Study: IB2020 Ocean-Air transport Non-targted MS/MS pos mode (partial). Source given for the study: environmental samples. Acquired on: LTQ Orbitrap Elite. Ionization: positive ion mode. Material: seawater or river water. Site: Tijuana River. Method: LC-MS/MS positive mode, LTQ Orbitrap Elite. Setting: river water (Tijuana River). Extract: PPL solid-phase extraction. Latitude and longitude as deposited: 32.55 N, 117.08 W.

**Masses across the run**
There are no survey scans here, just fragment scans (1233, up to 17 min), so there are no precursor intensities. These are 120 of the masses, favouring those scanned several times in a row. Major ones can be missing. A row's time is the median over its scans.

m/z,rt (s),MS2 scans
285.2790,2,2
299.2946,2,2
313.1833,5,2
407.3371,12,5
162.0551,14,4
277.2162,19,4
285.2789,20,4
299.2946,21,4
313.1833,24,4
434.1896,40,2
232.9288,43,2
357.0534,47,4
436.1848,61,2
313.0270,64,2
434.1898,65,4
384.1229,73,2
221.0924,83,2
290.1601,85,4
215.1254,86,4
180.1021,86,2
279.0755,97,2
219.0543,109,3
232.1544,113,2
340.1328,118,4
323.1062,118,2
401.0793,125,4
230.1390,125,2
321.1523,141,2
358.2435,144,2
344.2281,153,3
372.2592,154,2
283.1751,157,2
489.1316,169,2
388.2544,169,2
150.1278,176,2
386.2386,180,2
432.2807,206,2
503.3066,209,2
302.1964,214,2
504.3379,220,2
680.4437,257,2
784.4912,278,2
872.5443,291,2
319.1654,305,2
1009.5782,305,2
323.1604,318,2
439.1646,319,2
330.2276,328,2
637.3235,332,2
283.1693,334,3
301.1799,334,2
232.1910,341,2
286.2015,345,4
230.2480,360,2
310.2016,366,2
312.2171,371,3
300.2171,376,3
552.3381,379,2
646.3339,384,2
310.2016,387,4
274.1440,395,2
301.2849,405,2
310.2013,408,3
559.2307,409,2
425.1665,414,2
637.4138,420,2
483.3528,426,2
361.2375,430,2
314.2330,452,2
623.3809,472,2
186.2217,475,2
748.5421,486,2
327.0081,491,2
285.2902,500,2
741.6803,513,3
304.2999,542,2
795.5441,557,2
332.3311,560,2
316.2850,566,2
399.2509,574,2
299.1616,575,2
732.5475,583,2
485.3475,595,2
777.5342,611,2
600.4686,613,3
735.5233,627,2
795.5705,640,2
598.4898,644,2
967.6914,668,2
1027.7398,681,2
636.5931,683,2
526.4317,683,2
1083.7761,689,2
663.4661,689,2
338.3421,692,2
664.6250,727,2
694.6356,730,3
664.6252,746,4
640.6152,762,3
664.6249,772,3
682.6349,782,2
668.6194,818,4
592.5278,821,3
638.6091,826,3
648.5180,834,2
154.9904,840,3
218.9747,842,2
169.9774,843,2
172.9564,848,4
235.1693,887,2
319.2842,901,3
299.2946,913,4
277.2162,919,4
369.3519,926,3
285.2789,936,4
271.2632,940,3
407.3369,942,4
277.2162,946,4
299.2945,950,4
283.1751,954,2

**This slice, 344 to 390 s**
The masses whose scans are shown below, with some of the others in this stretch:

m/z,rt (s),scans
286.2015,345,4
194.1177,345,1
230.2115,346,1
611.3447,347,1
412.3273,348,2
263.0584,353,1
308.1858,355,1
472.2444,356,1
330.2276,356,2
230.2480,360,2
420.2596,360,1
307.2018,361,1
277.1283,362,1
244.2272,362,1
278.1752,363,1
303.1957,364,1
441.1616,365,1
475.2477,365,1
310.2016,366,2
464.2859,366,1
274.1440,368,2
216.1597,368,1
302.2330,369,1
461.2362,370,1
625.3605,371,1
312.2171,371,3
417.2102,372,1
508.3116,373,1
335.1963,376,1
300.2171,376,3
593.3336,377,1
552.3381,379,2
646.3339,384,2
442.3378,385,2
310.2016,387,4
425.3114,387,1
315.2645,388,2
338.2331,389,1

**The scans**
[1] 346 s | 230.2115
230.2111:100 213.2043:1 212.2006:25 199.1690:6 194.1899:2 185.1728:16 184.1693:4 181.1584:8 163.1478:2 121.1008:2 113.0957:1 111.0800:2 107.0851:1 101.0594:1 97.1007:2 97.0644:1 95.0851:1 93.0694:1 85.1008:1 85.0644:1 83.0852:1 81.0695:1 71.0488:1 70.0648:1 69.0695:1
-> Ion C13H28NO2+, likely [M+H]+ of C13H27NO2; structure open. (p = 0.96).
Peaks: m/z 71.0488 C4H7O+; m/z 81.0695 C6H9+; m/z 83.0852 C6H11+; m/z 85.1008 C6H13+; m/z 95.0851 C7H11+; m/z 97.1007 C7H13+; m/z 101.0594 C5H9O2+; m/z 107.0851 C8H11+; m/z 111.0800 C7H11O+; m/z 113.0957 C7H13O+; m/z 121.1008 C9H13+; m/z 163.1478 C12H19+; m/z 181.1584 C12H21O+; m/z 184.1693 C11H22NO+ loss of C2H6O; m/z 194.1899 C13H24N+ loss of 2 H2O; m/z 199.1690 C12H23O2+ loss of CH5N; m/z 212.2006 C13H26NO+ loss of H2O; m/z 230.2111 C13H28NO2+ (precursor)

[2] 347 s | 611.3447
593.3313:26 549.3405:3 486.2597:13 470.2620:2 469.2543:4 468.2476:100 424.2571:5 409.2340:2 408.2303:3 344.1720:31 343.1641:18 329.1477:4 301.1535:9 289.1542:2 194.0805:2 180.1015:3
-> Ion C33H47N4O7+, likely [M+H]+ of C33H46N4O7; structure open. (p = 0.95). Likely class: Tetrapyrroles and derivatives.
Peaks: m/z 301.1535 C17H21N2O3+; m/z 343.1641 C19H23N2O4+; m/z 344.1720 C19H24N2O4+•; m/z 424.2571 C25H34N3O3+; m/z 468.2476 C26H34N3O5+; m/z 486.2597 C28H38O7+•; m/z 593.3313 C33H45N4O6+ loss of H2O
Chance of each structure for C33H46N4O7 [M+H]+: CCC1C(C=C2NC(Cc3[nH]c(CC4NC(=O)C(C(C)O)=C4C)c(C)c3CCC(=O)O)=C(CCC(=O)O)C2C)NC(=O)C1C: 0.07; CC=C1C(O)NC(Cc2[nH]c(C=c3[nH]c(=C(O)C4NC(=O)C(C)C4CC)c(C)c3CCC(=O)O)c(CCC(=O)O)c2C)C1C: 0.05; none of these: 0.88

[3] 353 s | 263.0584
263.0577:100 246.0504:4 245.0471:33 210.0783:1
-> Best structure, with high confidence: Clonixin, Cc1c(Cl)cccc1Nc1ncccc1C(=O)O (C13H11ClN2O2, [M+H]+). (p = 0.94).
Peaks: m/z 245.0471 C13H10ClN2O+ loss of H2O; m/z 263.0577 C13H12ClN2O2+ (precursor)
Chance of each structure for C13H11ClN2O2 [M+H]+: Clonixin, Cc1c(Cl)cccc1Nc1ncccc1C(=O)O: 0.94; none of these: 0.06

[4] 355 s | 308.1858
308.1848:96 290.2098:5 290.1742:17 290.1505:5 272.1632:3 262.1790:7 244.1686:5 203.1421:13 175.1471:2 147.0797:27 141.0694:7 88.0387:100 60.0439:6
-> Ion C17H26NO4+, likely [M+H]+ of C17H25NO4; structure open. (p = 0.98).
Peaks: m/z 60.0439 C2H6NO+; m/z 88.0387 C3H6NO2+; m/z 141.0694 C11H9+; m/z 147.0797 C10H11O+; m/z 203.1421 C14H19O+; m/z 244.1686 C16H22NO+ loss of CH2O2 + H2O; m/z 262.1790 C16H24NO2+ loss of CH2O2; m/z 290.1742 C17H24NO3+ loss of H2O; m/z 308.1848 C17H26NO4+ (precursor)
Chance of each structure for C17H25NO4 [M+H]+: C=C1CCCC2(C)CC3OC(=O)C(CNCC(=O)O)C3CC12 (in silico): 0.18; none of these: 0.82

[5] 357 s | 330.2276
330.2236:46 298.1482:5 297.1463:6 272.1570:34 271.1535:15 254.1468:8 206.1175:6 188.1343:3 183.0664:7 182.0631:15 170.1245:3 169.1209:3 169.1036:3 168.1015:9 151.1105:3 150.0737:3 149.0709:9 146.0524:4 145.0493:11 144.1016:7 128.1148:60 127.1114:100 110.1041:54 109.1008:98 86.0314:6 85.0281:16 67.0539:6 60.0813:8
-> Ion formula C17H32NO5+; adduct and structure open. A better scan would help confirm this. (p = 0.94).
Peaks: m/z 60.0813 C3H10N+; m/z 67.0539 C5H7+; m/z 85.0281 C4H5O2+; m/z 109.1008 C8H13+; m/z 127.1114 C8H15O+; m/z 144.1016 C7H14NO2+; m/z 145.0493 C6H9O4+; m/z 168.1015 C9H14NO2+; m/z 271.1535 C14H23O5+ loss of C3H9N; m/z 330.2236 C17H32NO5+ (precursor)

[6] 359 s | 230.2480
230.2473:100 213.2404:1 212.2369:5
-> Ion C14H32NO+, likely [M+H]+ of C14H31NO; structure open. (p = 0.97).
Peaks: m/z 212.2369 C14H30N+ loss of H2O; m/z 230.2473 C14H32NO+ (precursor)

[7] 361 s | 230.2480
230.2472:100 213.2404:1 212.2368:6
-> Ion C14H32NO+, likely [M+H]+ of C14H31NO; structure open. (p = 0.97).
Peaks: m/z 212.2368 C14H30N+ loss of H2O; m/z 230.2472 C14H32NO+ (precursor)

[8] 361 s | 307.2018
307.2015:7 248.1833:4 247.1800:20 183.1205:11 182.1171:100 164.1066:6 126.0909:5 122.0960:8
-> Ion C17H27N2O3+, likely [M+H]+ of C17H26N2O3; structure open. (p = 0.81).
Peaks: m/z 122.0960 C8H12N+; m/z 126.0909 C7H12NO+; m/z 164.1066 C10H14NO+; m/z 182.1171 C10H16NO2+; m/z 247.1800 C15H23N2O+ loss of C2H4O2; m/z 307.2015 C17H27N2O3+ (precursor)

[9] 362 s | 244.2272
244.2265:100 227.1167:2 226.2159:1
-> Ion formula C14H30NO2+; adduct and structure open. A better scan would help confirm this.

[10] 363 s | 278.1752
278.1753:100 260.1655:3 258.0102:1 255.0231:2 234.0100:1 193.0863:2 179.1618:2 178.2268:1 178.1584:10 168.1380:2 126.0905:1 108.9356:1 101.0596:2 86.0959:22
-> Ion formula C16H24NO3+; adduct and structure open. (p = 0.94).
Peaks: m/z 86.0959 C5H12N+; m/z 101.0596 C5H9O2+; m/z 168.1380 C10H18NO+; m/z 178.1584 C12H20N+; m/z 278.1753 C16H24NO3+ (precursor)

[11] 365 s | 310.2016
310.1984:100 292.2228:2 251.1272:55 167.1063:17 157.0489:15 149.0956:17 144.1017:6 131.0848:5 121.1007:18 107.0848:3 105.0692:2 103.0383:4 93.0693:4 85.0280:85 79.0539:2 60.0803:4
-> Lipid: CAR 10:3 (C17H27NO4, [M+H]+). Double-bond position and branching are not determined.
Peaks: m/z 60.0803 C3H10N+; m/z 85.0280 C4H5O2+; m/z 93.0693 C7H9+; m/z 103.0383 C4H7O3+; m/z 121.1007 C9H13+; m/z 131.0848 C10H11+; m/z 144.1017 C7H14NO2+; m/z 149.0956 C10H13O+; m/z 157.0489 C7H9O4+; m/z 167.1063 C10H15O2+; m/z 251.1272 C14H19O4+ loss of C3H9N; m/z 310.1984 C17H28NO4+ (precursor)

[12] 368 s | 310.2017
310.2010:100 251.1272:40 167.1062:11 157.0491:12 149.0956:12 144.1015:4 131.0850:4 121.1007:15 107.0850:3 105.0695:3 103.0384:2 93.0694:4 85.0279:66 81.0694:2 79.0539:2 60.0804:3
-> acylcarnitine; CAR 10:3; C17H27NO4; [M+H]+.
Peaks: m/z 60.0804 C3H10N+; m/z 85.0279 C4H5O2+; m/z 93.0694 C7H9+; m/z 105.0695 C8H9+; m/z 121.1007 C9H13+; m/z 131.0850 C10H11+; m/z 144.1015 C7H14NO2+; m/z 149.0956 C10H13O+; m/z 157.0491 C7H9O4+; m/z 167.1062 C10H15O2+; m/z 251.1272 C14H19O4+ loss of C3H9N; m/z 310.2010 C17H28NO4+ (precursor)

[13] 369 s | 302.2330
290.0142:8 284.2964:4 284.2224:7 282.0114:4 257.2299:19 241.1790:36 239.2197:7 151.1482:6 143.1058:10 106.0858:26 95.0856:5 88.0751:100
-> Ion C16H32NO4+, likely [M+H]+ of C16H31NO4; structure open. (p = 0.95).
Peaks: m/z 88.0751 C4H10NO+; m/z 95.0856 C7H11+; m/z 106.0858 C4H12NO2+; m/z 143.1058 C8H15O2+; m/z 151.1482 C11H19+; m/z 241.1790 C14H25O3+ loss of C2H7NO

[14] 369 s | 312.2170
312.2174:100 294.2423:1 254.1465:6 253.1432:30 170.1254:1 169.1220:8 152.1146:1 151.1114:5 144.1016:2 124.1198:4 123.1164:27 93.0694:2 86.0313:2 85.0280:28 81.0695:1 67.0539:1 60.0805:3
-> Fragments are those of a acylcarnitine. Mass fits CAR 10:2, C17H29NO4, as [M+H]+.
Peaks: m/z 60.0805 C3H10N+; m/z 85.0280 C4H5O2+; m/z 93.0694 C7H9+; m/z 123.1164 C9H15+; m/z 144.1016 C7H14NO2+; m/z 151.1114 C10H15O+; m/z 169.1220 C10H17O2+; m/z 253.1432 C14H21O4+ loss of C3H9N; m/z 312.2174 C17H30NO4+ (precursor)

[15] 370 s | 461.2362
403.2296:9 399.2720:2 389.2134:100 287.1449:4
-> Ion C20H38NaO10+, likely [M+Na]+ of C20H38O10; structure open. (p = 0.98). Likely class: Carboxylic acids and derivatives.
Peaks: m/z 287.1449 C12H24NaO6+; m/z 389.2134 C17H34NaO8+ loss of C3H4O2
Chance of each structure for C20H38O10 [M+Na]+: CC(COC(C)COC(C)COC(C)COC(C)COC(C)C(=O)O)OCC(=O)O (in silico): 0.12; C=CCOCCOCCOCCOCCOCCOCCOCCOCCC(=O)O: 0.07; none of these: 0.81

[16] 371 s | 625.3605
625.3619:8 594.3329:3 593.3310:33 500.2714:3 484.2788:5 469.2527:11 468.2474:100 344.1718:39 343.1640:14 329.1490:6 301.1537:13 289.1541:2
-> Ion C34H49N4O7+, likely [M+H]+ of C34H48N4O7; structure open. (p = 0.97). Likely class: Tetrapyrroles and derivatives.
Peaks: m/z 301.1537 C17H21N2O3+; m/z 329.1490 C18H21N2O4+; m/z 343.1640 C19H23N2O4+; m/z 344.1718 C19H24N2O4+•; m/z 468.2474 C26H34N3O5+; m/z 484.2788 C27H38N3O5+; m/z 593.3310 C33H45N4O6+ loss of CH4O; m/z 625.3619 C34H49N4O7+ (precursor)

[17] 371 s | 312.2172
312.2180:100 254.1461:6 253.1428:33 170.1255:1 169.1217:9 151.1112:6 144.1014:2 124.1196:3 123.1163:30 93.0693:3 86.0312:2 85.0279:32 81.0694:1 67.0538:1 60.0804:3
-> Fragments are those of a acylcarnitine. Mass fits CAR 10:2, C17H29NO4, as [M+H]+.
Peaks: m/z 60.0804 C3H10N+; m/z 85.0279 C4H5O2+; m/z 93.0693 C7H9+; m/z 123.1163 C9H15+; m/z 144.1014 C7H14NO2+; m/z 151.1112 C10H15O+; m/z 169.1217 C10H17O2+; m/z 253.1428 C14H21O4+ loss of C3H9N; m/z 312.2180 C17H30NO4+ (precursor)

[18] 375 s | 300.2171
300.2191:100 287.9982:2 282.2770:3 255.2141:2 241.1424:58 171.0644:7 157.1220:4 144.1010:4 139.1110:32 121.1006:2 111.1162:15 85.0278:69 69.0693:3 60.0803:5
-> Level 3: CAR 9:1 | C16H29NO4 | [M+H]+. Double-bond position and branching are not determined.
Peaks: m/z 60.0803 C3H10N+; m/z 69.0693 C5H9+; m/z 85.0278 C4H5O2+; m/z 111.1162 C8H15+; m/z 139.1110 C9H15O+; m/z 144.1010 C7H14NO2+; m/z 157.1220 C9H17O2+; m/z 171.0644 C8H11O4+; m/z 241.1424 C13H21O4+ loss of C3H9N; m/z 300.2191 C16H30NO4+ (precursor)

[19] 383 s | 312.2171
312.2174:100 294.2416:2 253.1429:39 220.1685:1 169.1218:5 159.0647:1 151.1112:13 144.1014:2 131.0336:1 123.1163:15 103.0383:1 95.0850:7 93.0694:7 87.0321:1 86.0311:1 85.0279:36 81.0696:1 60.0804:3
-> Level 3: CAR 10:2 | C17H29NO4 | [M+H]+.
Peaks: m/z 60.0804 C3H10N+; m/z 85.0279 C4H5O2+; m/z 93.0694 C7H9+; m/z 95.0850 C7H11+; m/z 123.1163 C9H15+; m/z 144.1014 C7H14NO2+; m/z 151.1112 C10H15O+; m/z 169.1218 C10H17O2+; m/z 253.1429 C14H21O4+ loss of C3H9N; m/z 312.2174 C17H30NO4+ (precursor)

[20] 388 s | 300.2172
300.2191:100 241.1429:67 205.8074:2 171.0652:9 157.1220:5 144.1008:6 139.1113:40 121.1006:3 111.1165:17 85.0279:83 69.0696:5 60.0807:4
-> Lipid: CAR 9:1 (C16H29NO4, [M+H]+).
Peaks: m/z 60.0807 C3H10N+; m/z 69.0696 C5H9+; m/z 85.0279 C4H5O2+; m/z 111.1165 C8H15+; m/z 139.1113 C9H15O+; m/z 144.1008 C7H14NO2+; m/z 157.1220 C9H17O2+; m/z 171.0652 C8H11O4+; m/z 241.1429 C13H21O4+ loss of C3H9N; m/z 300.2191 C16H30NO4+ (precursor)

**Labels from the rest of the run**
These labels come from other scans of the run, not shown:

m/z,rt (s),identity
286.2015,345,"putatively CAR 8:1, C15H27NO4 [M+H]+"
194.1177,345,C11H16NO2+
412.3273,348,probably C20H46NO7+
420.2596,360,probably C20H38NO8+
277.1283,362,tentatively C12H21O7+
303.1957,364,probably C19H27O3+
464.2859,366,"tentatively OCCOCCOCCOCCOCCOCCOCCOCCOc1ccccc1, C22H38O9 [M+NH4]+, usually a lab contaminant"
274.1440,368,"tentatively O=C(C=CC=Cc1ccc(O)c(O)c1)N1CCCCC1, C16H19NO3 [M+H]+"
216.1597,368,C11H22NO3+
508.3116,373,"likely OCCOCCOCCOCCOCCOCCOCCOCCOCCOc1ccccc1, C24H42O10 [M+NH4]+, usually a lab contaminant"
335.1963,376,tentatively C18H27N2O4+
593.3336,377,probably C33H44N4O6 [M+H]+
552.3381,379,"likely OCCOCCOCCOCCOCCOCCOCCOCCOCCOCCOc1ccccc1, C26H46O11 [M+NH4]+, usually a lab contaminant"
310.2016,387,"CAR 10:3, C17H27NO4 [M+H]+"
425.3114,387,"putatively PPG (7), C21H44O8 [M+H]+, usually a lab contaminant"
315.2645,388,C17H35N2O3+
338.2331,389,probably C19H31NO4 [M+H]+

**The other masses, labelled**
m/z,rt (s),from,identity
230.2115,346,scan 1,probably C13H27NO2 [M+H]+
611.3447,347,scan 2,probably C33H46N4O7 [M+H]+
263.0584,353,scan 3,"Clonixin, C13H11ClN2O2 [M+H]+"
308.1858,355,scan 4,probably C17H25NO4 [M+H]+
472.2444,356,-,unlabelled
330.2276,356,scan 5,probably C17H32NO5+
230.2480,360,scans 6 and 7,probably C14H31NO [M+H]+
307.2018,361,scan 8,probably C17H26N2O3 [M+H]+
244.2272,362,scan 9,probably C14H30NO2+
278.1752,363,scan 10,C16H24NO3+
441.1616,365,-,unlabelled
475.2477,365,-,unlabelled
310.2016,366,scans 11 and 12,"CAR 10:3, C17H27NO4 [M+H]+"
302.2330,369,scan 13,probably C16H31NO4 [M+H]+
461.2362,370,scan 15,probably C20H38O10 [M+Na]+
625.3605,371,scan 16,probably C34H48N4O7 [M+H]+
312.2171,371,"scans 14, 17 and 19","CAR 10:2, C17H29NO4 [M+H]+"
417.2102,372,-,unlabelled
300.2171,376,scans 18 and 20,"CAR 9:1, C16H29NO4 [M+H]+"
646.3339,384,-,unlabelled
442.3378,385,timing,"probably [M+NH4]+ of the molecule that gives 425.3114 (putatively PPG (7)), usually a lab contaminant"

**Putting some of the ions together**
- At 387 s, 2 masses probably come from one molecule, putatively PPG (7) (C21H44O8), usually a lab contaminant: 425.3114 [M+H]+ and 442.3378 [M+NH4]+.